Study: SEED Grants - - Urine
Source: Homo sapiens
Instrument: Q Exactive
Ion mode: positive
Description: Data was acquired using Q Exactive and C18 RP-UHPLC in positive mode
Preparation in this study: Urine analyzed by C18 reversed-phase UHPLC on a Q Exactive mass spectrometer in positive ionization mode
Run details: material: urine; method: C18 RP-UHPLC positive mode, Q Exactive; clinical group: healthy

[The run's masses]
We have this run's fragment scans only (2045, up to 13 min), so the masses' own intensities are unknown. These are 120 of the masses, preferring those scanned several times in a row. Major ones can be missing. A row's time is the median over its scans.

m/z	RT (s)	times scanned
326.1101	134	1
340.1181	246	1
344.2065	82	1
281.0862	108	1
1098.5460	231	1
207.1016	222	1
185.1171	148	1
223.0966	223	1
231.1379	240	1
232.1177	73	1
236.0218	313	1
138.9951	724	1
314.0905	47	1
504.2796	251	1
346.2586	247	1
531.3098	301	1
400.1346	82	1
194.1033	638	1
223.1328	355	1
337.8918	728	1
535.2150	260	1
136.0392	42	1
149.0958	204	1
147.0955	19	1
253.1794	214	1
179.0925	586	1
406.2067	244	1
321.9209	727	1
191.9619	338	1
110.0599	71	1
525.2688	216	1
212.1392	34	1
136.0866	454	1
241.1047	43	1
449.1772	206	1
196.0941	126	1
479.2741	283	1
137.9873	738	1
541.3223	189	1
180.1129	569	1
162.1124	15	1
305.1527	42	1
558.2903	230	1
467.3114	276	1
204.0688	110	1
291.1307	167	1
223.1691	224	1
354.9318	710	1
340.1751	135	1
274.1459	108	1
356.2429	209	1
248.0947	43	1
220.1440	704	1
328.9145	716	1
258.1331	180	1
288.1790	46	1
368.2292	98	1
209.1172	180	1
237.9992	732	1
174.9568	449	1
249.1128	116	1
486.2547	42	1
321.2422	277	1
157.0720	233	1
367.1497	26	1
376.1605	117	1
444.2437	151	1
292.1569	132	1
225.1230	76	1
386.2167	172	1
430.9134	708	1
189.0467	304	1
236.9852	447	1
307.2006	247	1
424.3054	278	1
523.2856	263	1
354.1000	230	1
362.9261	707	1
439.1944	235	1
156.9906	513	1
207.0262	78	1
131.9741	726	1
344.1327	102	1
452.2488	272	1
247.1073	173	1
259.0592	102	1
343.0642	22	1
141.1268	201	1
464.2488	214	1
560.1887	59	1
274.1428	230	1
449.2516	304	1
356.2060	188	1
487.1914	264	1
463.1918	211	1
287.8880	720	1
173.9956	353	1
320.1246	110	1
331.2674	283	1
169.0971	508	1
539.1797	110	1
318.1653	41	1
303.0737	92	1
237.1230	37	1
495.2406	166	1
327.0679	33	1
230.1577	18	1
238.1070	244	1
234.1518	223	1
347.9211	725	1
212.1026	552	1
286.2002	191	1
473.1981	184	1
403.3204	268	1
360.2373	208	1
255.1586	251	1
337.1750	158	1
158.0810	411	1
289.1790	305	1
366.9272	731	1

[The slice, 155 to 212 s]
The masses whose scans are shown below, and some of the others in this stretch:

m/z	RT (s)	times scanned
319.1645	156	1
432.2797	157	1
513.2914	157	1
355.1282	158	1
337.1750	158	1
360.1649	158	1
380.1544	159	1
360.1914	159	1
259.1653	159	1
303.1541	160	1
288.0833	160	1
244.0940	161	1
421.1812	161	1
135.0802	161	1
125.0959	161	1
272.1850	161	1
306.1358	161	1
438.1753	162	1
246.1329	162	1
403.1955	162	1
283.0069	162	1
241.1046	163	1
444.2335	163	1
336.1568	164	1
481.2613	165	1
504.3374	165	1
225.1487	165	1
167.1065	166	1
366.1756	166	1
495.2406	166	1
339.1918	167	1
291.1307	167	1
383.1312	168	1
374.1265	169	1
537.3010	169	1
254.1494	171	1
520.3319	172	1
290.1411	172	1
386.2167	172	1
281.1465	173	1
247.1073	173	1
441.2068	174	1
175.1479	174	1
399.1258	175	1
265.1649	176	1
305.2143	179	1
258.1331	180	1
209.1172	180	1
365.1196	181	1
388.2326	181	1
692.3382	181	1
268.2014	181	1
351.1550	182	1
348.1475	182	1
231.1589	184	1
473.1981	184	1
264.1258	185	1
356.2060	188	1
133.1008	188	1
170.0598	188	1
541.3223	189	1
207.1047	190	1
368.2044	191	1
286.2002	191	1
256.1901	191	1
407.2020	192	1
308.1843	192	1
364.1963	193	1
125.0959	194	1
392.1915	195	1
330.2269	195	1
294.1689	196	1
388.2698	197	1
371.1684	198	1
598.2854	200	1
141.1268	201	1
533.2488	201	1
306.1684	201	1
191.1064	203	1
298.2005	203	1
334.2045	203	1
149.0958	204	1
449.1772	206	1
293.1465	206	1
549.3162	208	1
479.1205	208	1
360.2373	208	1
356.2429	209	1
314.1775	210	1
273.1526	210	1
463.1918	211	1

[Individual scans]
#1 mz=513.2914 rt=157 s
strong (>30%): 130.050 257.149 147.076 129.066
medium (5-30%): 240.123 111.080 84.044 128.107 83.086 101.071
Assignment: Best ion formula, uncertain: C24H41N4O8+.
Peak assignments:
  83.086 C6H11+
  84.044 C4H6NO+
  101.071 C4H9N2O+
  111.080 C7H11O+
  128.107 C7H14NO+
  129.066 C5H9N2O2+
  130.050 C5H8NO3+
  147.076 C5H11N2O3+
  240.123 C12H18NO4+
  257.149 C12H21N2O4+

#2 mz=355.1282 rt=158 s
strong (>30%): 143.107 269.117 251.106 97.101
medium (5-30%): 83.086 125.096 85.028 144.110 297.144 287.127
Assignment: Likely calcium adduct ion: CaC13H23N4O5+.

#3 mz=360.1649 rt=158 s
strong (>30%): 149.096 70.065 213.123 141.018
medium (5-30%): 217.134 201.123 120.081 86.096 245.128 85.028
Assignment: Best ion formula, uncertain: C16H26NO8+.
Peak assignments:
  85.028 C4H5O2+
  141.018 C6H5O4+
  149.096 C10H13O+

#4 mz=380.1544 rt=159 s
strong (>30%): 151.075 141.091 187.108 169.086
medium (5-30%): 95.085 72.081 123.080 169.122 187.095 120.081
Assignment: Best ion formula, uncertain: C15H26NO10+.
Peak assignments:
  95.085 C7H11+
  123.080 C8H11O+
  141.091 C8H13O2+
  151.075 C9H11O2+
  169.086 C9H13O3+
  169.122 C10H17O2+
  187.095 C9H15O4+

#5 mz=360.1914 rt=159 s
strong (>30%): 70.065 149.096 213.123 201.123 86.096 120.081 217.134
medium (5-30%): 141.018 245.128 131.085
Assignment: [M+H]+ of C19H25N3O4; probably Phe-Pro-Pro, NC(Cc1ccccc1)C(=O)N1CCCC1C(=O)N1CCCC1C(=O)O or a near isomer.
Peak assignments:
  70.065 C4H8N+
  86.096 C5H12N+
  120.081 C8H10N+
  131.085 C10H11+
  141.018 C6H5O4+
  149.096 C10H13O+
  201.123 C9H17N2O3+
  213.123 C10H17N2O3+
  217.134 C13H17N2O+
  245.128 C14H17N2O2+

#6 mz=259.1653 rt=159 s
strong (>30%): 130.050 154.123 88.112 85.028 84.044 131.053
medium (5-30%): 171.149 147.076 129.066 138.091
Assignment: [M+H]+ of C12H22N2O4; probably Gln-C7:0, CCCCCCC(=O)NC(CCC(N)=O)C(=O)O or a near isomer.
Peak assignments:
  84.044 C4H6NO+
  85.028 C4H5O2+
  88.112 C5H14N+
  129.066 C5H9N2O2+
  130.050 C5H8NO3+
  138.091 C8H12NO+
  147.076 C5H11N2O3+
  154.123 C9H16NO+
  171.149 C9H19N2O+ (C3H4O3 lost)

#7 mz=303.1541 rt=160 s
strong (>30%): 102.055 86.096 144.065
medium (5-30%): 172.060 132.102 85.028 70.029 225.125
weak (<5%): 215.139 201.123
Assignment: Likely formula C13H22N2O6 ([M+H]+, ion C13H23N2O6+).
Peak assignments:
  70.029 C3H4NO+
  85.028 C4H5O2+
  86.096 C5H12N+
  102.055 C4H8NO2+
  132.102 C6H14NO2+
  144.065 C6H10NO3+
  172.060 C7H10NO4+
  201.123 C9H17N2O3+
  215.139 C10H19N2O3+ (C3H4O3 lost)

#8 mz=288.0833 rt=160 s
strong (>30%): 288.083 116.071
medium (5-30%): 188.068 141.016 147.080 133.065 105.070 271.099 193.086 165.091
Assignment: Best ion formula, uncertain: C13H15NNaO5+. The call may need more than this one scan.
Peak assignments:
  105.070 C8H9+
  116.071 C5H10NO2+
  133.065 C9H9O+
  141.016 C4H6NaO4+
  147.080 C10H11O+
  165.091 C10H13O2+
  188.068 C9H11NNaO2+
  193.086 C11H13O3+ (C2H2NNaO2 lost)
  288.083 precursor

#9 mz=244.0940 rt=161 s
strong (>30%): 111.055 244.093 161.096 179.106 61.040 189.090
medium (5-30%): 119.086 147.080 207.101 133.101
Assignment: Fragments with one fitting formula: 133.101 C10H13+, 119.086 C9H11+, 111.055 C5H7N2O+.

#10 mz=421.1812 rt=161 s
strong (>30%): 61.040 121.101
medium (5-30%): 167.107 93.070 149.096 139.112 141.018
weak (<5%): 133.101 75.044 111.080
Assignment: Best ion formula, uncertain: C17H29N2O10+. This ion alone may not settle the call.
Peak assignments:
  75.044 C3H7O2+
  93.070 C7H9+
  121.101 C9H13+
  133.101 C10H13+
  139.112 C9H15O+
  141.018 C6H5O4+
  149.096 C10H13O+
  167.107 C10H15O2+

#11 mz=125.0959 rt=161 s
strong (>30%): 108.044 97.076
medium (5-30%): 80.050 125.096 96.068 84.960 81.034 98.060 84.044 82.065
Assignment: The ion is C8H13O+. A better scan would help confirm this. Much of the strong signal is not assigned to this ion.

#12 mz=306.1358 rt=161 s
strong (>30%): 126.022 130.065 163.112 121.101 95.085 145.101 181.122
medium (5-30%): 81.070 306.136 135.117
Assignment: Best ion formula, uncertain: C13H24NO5S+. A better scan would help confirm this.
Peak assignments:
  81.070 C6H9+
  95.085 C7H11+
  121.101 C9H13+
  126.022 C2H8NO3S+
  130.065 C9H8N+
  135.117 C10H15+
  145.101 C11H13+
  163.112 C11H15O+
  181.122 C11H17O2+
  306.136 precursor

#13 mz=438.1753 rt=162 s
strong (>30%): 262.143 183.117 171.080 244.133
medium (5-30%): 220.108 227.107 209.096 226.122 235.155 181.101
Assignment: Likely formula C21H27NO9 ([M+H]+, ion C21H28NO9+).
Peak assignments:
  171.080 C12H11O+
  181.101 C14H13+
  183.117 C14H15+
  209.096 C15H13O+
  226.122 C15H16NO+
  227.107 C15H15O2+
  244.133 C15H18NO2+
  262.143 C15H20NO3+

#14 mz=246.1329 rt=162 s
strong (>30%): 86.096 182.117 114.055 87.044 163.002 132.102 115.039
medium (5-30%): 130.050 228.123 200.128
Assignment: Likely formula C11H19NO5 ([M+H]+, ion C11H20NO5+). Class: Carboxylic acids and derivatives.
Candidates for C11H19NO5 [M+H]+, with the chance of each:
  0.16 2-(4-carboxybutanoylamino)-3-methylpentanoic acid, CCC(C)C(NC(=O)CCCC(=O)O)C(=O)O
  0.84 none of these
Peak assignments:
  86.096 C5H12N+
  87.044 C4H7O2+
  114.055 C5H8NO2+
  115.039 C5H7O3+
  130.050 C5H8NO3+
  132.102 C6H14NO2+
  182.117 C10H16NO2+ (CH2O2 + H2O lost)
  200.128 C10H18NO3+ (CH2O2 lost)
  228.123 C11H18NO4+ (H2O lost)

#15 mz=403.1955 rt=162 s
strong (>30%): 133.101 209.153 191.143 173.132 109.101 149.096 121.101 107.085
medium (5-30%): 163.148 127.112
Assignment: Likely formula C19H30O9 ([M+H]+, ion C19H31O9+).
Peak assignments:
  107.085 C8H11+
  109.101 C8H13+
  121.101 C9H13+
  127.112 C8H15O+
  133.101 C10H13+
  149.096 C10H13O+
  163.148 C12H19+
  173.132 C13H17+
  191.143 C13H19O+
  209.153 C13H21O2+

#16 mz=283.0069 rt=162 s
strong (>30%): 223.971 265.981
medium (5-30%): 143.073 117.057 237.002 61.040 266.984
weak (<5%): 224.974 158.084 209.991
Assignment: [M+H]+ of C11H11BrN2O2; a weak lead is 5-Bromo-tryptophan, NC(Cc1c[nH]c2ccc(Br)cc12)C(=O)O or something close to it. Class: Indoles and derivatives.
Candidates for C11H11BrN2O2 [M+H]+, with the chance of each:
  0.22 5-Bromo-tryptophan, NC(Cc1c[nH]c2ccc(Br)cc12)C(=O)O
  0.18 2-amino-3-(6-bromo-1H-indol-3-yl)propanoic acid, NC(Cc1c[nH]c2cc(Br)ccc12)C(=O)O
  0.60 none of these
Peak assignments:
  117.057 C8H7N+•
  143.073 C10H9N+•
  209.991 C9H9BrN+ (C2H3NO2 lost)
  223.971 C9H7BrNO+ (C2H5NO lost)
  237.002 C10H10BrN2+ (CH2O2 lost)
  265.981 C11H9BrNO2+ (NH3 lost)

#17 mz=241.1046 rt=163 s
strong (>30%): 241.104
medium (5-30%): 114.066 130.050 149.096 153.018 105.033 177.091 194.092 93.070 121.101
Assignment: The ion is C10H18NaO5+. This ion alone may not settle the call.
Peak assignments:
  93.070 C7H9+
  105.033 C7H5O+
  121.101 C9H13+
  149.096 C10H13O+
  241.104 precursor

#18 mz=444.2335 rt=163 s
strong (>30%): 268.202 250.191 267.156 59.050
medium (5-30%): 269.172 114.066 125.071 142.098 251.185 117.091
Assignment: Likely formula C20H33N3O8 ([M+H]+, ion C20H34N3O8+).
Candidates for C20H33N3O8 [M+H]+, with the chance of each:
  0.13 CCCCCCCC(=O)NC(COC1OC(C(=O)O)C(O)C(O)C1O)Cc1cnc[nH]1 (in silico)
  0.87 none of these
Peak assignments:
  59.050 C3H7O+
  114.066 C4H8N3O+
  117.091 C6H13O2+
  125.071 C6H9N2O+
  142.098 C6H12N3O+
  250.191 C14H24N3O+
  251.185 C12H27O5+
  268.202 C14H26N3O2+
  269.172 C13H23N3O3+•

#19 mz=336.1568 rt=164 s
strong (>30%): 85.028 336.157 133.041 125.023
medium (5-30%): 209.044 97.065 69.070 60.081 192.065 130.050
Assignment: Fragments with one fitting formula: 130.050 C5H8NO3+, 125.023 C6H5O3+, 97.065 C6H9O+, 85.028 C4H5O2+, 69.070 C5H9+, 60.081 C3H10N+. Commonly read as 85.028 (the acylcarnitine marker), though other structures fit. Ranked ion formulas (unconfirmed): C14H27NO6P+, score 0.41.

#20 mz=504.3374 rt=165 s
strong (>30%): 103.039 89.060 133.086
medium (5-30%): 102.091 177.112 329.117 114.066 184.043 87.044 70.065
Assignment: Best ion formula, uncertain: C22H50NO11+.
Peak assignments:
  87.044 C4H7O2+
  89.060 C4H9O2+
  103.039 C4H7O3+
  133.086 C6H13O3+
  177.112 C8H17O4+

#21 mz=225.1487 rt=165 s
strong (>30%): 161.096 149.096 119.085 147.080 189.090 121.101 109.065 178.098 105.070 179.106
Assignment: The ion is C13H21O3+.
Peak assignments:
  105.070 C8H9+
  109.065 C7H9O+
  119.085 C9H11+
  121.101 C9H13+
  147.080 C10H11O+
  149.096 C10H13O+ (C3H8O2 lost)
  161.096 C11H13O+
  178.098 C11H14O2+•
  179.106 C11H15O2+ (C2H6O lost)

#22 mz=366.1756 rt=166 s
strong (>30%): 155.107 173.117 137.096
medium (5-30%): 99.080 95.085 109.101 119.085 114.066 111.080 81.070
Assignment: Likely formula C15H24O9 ([M+NH4]+, ion C15H28NO9+).
Peak assignments:
  81.070 C6H9+
  95.085 C7H11+
  99.080 C6H11O+
  109.101 C8H13+
  111.080 C7H11O+
  119.085 C9H11+
  137.096 C9H13O+
  155.107 C9H15O2+
  173.117 C9H17O3+

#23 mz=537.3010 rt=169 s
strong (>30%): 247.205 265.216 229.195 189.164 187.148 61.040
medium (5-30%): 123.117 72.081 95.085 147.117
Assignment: Ranked ion formulas (unconfirmed): C24H45N2O11+, score 0.58. If C24H45N2O11+: fragment formulas: 265.216 C17H29O2+, 247.205 C17H27O+, 229.195 C17H25+, 189.164 C14H21+, 187.148 C14H19+, 147.117 C11H15+, 123.117 C9H15+, 95.085 C7H11+, 72.081 C4H10N+.

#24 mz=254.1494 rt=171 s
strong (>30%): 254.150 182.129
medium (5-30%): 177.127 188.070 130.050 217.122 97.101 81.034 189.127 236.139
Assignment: Ion C12H20N3O3+; neutral C12H19N3O3, RDBE 5; structure open.
Peak assignments:
  81.034 C5H5O+
  97.101 C7H13+
  130.050 C5H8NO3+
  182.129 C9H16N3O+ (C3H4O2 lost)
  189.127 C11H15N3+•
  236.139 C12H18N3O2+ (H2O lost)
  254.150 precursor

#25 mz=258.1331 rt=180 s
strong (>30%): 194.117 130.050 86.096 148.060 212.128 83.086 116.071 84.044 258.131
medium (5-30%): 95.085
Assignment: Likely formula C12H19NO5 ([M+H]+, ion C12H20NO5+).
Candidates for C12H19NO5 [M+H]+, with the chance of each:
  0.18 2-[[(E)-hept-2-enoyl]amino]pentanedioic acid, CCCCC=CC(=O)NC(CCC(=O)O)C(=O)O
  0.03 CCC(C)C(NC(=O)CC=CCC(=O)O)C(=O)O (in silico)
  0.79 none of these
Peak assignments:
  83.086 C6H11+
  84.044 C4H6NO+
  86.096 C5H12N+
  95.085 C7H11+
  116.071 C5H10NO2+
  130.050 C5H8NO3+
  148.060 C5H10NO4+
  194.117 C11H16NO2+ (CH2O2 + H2O lost)
  212.128 C11H18NO3+ (CH2O2 lost)
  258.131 precursor

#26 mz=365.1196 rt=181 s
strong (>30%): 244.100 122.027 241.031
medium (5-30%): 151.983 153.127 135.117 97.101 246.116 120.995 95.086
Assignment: Likely formula C14H24N2O5S2 ([M+H]+, ion C14H25N2O5S2+).
Peak assignments:
  95.086 C7H11+
  97.101 C7H13+
  120.995 C3H5O3S+
  122.027 C3H8NO2S+
  135.117 C10H15+
  151.983 C3H6NO2S2+
  153.127 C10H17O+
  241.031 C6H13N2O4S2+
  244.100 C11H18NO3S+
  246.116 C11H20NO3S+

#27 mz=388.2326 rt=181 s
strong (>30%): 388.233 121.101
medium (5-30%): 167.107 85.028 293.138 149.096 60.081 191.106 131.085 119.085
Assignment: A weak lead: CAR 12:2;O3, C19H33NO7, [M+H]+.
Peak assignments:
  60.081 C3H10N+
  85.028 C4H5O2+
  119.085 C9H11+
  121.101 C9H13+
  131.085 C10H11+
  149.096 C10H13O+
  167.107 C10H15O2+
  191.106 C12H15O2+
  293.138 C16H21O5+
  388.233 precursor

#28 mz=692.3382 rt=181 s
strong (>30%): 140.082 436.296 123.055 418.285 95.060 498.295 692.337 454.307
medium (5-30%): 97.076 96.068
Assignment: Fragments with one fitting formula: 140.082 C6H10N3O+, 123.055 C6H7N2O+, 97.076 C5H9N2+, 95.060 C5H7N2+.

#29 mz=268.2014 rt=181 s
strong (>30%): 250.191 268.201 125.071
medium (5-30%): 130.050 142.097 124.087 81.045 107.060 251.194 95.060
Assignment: [M+H]+ of C14H25N3O2; best candidate, uncertain: CCCCCCCC(=O)NC(CO)Cc1cnc[nH]1. A better scan would help confirm this.
Candidates for C14H25N3O2 [M+H]+, with the chance of each:
  0.52 CCCCCCCC(=O)NC(CO)Cc1cnc[nH]1
  0.48 none of these
Peak assignments:
  81.045 C4H5N2+
  95.060 C5H7N2+
  107.060 C6H7N2+
  124.087 C6H10N3+
  125.071 C6H9N2O+
  142.097 C6H12N3O+
  250.191 C14H24N3O+ (H2O lost)
  268.201 precursor

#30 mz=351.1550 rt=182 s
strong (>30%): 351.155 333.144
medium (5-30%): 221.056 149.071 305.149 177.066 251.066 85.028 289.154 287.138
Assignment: The ion is C17H23N2O6+.
Peak assignments:
  85.028 C4H5O2+
  149.071 C8H9N2O+
  177.066 C9H9N2O2+
  221.056 C10H9N2O4+
  251.066 C11H11N2O5+
  287.138 C16H19N2O3+ (CH2O2 + H2O lost)
  289.154 C16H21N2O3+ (CH2O3 lost)
  305.149 C16H21N2O4+ (CH2O2 lost)
  333.144 C17H21N2O5+ (H2O lost)
  351.155 precursor

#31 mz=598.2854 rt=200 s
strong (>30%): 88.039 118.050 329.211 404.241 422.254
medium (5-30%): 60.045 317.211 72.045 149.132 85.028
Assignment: Best ion formula, uncertain: C29H44NO12+.
Peak assignments:
  60.045 C2H6NO+
  72.045 C3H6NO+
  85.028 C4H5O2+
  88.039 C3H6NO2+
  118.050 C4H8NO3+
  149.132 C11H17+
  317.211 C20H29O3+
  329.211 C21H29O3+
  422.254 C23H36NO6+

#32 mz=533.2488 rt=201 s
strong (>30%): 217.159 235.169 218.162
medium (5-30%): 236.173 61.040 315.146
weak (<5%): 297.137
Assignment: Ranked ion formulas (unconfirmed): C27H37N2O9+, score 0.60. If C27H37N2O9+: peaks explained: 235.169 C15H23O2+, 217.159 C15H21O+.

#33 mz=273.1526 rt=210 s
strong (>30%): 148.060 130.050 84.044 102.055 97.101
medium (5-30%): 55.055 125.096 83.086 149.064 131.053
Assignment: Fragments with one fitting formula: 148.060 C5H10NO4+, 125.096 C8H13O+, 102.055 C4H8NO2+, 97.101 C7H13+, 83.086 C6H11+, 55.055 C4H7+.

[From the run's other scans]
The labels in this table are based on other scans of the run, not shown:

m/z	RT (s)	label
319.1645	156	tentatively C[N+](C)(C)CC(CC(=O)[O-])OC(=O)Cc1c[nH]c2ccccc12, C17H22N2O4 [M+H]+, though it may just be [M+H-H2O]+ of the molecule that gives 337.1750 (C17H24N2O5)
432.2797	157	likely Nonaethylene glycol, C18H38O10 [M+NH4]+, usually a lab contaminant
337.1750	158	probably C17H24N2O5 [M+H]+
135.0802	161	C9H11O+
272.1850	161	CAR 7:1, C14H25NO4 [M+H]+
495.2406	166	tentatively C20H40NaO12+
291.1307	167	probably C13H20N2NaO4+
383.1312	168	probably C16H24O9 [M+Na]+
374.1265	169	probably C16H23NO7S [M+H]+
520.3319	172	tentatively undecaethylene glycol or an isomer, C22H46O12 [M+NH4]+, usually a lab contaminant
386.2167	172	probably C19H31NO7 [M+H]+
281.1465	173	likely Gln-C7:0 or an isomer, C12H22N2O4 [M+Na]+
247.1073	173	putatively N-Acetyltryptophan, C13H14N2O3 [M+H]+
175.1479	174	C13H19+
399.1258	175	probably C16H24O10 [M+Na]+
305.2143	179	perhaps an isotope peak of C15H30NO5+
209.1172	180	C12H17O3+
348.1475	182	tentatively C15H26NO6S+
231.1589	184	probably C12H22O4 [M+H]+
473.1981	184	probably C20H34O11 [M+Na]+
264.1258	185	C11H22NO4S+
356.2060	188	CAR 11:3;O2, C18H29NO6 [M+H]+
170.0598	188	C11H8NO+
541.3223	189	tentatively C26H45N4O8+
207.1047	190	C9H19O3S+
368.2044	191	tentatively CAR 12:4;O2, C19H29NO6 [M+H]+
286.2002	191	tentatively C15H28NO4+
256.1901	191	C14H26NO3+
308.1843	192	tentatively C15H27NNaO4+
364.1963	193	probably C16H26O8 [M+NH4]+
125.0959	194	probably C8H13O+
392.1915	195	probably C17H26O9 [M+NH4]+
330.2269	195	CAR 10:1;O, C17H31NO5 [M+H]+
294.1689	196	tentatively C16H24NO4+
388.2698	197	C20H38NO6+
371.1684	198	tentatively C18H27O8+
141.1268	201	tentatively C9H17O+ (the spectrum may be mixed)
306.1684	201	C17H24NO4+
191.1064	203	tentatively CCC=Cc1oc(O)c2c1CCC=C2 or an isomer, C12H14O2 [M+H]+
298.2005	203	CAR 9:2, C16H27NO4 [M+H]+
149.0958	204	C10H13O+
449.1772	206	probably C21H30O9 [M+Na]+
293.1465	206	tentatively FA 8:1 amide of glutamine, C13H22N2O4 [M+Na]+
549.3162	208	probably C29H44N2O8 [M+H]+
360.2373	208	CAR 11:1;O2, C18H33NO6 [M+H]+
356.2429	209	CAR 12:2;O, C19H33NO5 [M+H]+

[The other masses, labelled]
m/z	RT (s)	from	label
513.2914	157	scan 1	tentatively C24H41N4O8+
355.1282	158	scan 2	probably a calcium adduct ion
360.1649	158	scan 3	tentatively C16H26NO8+
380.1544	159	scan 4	tentatively C15H26NO10+
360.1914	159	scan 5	likely Phe-Pro-Pro or an isomer, C19H25N3O4 [M+H]+
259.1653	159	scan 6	likely Gln-C7:0 or an isomer, C12H22N2O4 [M+H]+
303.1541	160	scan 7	probably C13H22N2O6 [M+H]+
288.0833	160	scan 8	tentatively C13H15NNaO5+
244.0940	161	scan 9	unassigned
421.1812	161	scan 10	tentatively C17H29N2O10+
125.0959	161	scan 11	probably C8H13O+ (the spectrum may be mixed)
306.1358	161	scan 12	tentatively C13H24NO5S+
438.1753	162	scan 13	probably C21H27NO9 [M+H]+
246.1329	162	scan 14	probably C11H19NO5 [M+H]+
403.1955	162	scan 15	probably C19H30O9 [M+H]+
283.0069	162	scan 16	tentatively 5-Bromo-tryptophan or an isomer, C11H11BrN2O2 [M+H]+
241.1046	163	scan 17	probably C10H18NaO5+
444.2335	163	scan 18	probably C20H33N3O8 [M+H]+
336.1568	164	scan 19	unassigned
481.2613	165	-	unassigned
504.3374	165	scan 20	tentatively C22H50NO11+
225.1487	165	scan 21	C13H21O3+
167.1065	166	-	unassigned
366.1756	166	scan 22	probably C15H24O9 [M+NH4]+
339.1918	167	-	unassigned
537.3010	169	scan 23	unassigned
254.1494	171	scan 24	C12H20N3O3+
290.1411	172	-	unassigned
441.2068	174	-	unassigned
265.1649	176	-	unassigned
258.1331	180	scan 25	probably C12H19NO5 [M+H]+
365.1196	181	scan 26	probably C14H24N2O5S2 [M+H]+
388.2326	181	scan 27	tentatively CAR 12:2;O3, C19H33NO7 [M+H]+
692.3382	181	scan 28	unassigned
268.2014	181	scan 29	tentatively CCCCCCCC(=O)NC(CO)Cc1cnc[nH]1, C14H25N3O2 [M+H]+
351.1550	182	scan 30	C17H23N2O6+
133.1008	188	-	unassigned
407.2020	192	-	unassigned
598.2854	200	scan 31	tentatively C29H44NO12+
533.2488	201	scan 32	unassigned
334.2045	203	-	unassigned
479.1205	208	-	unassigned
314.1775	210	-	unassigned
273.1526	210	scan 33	unassigned
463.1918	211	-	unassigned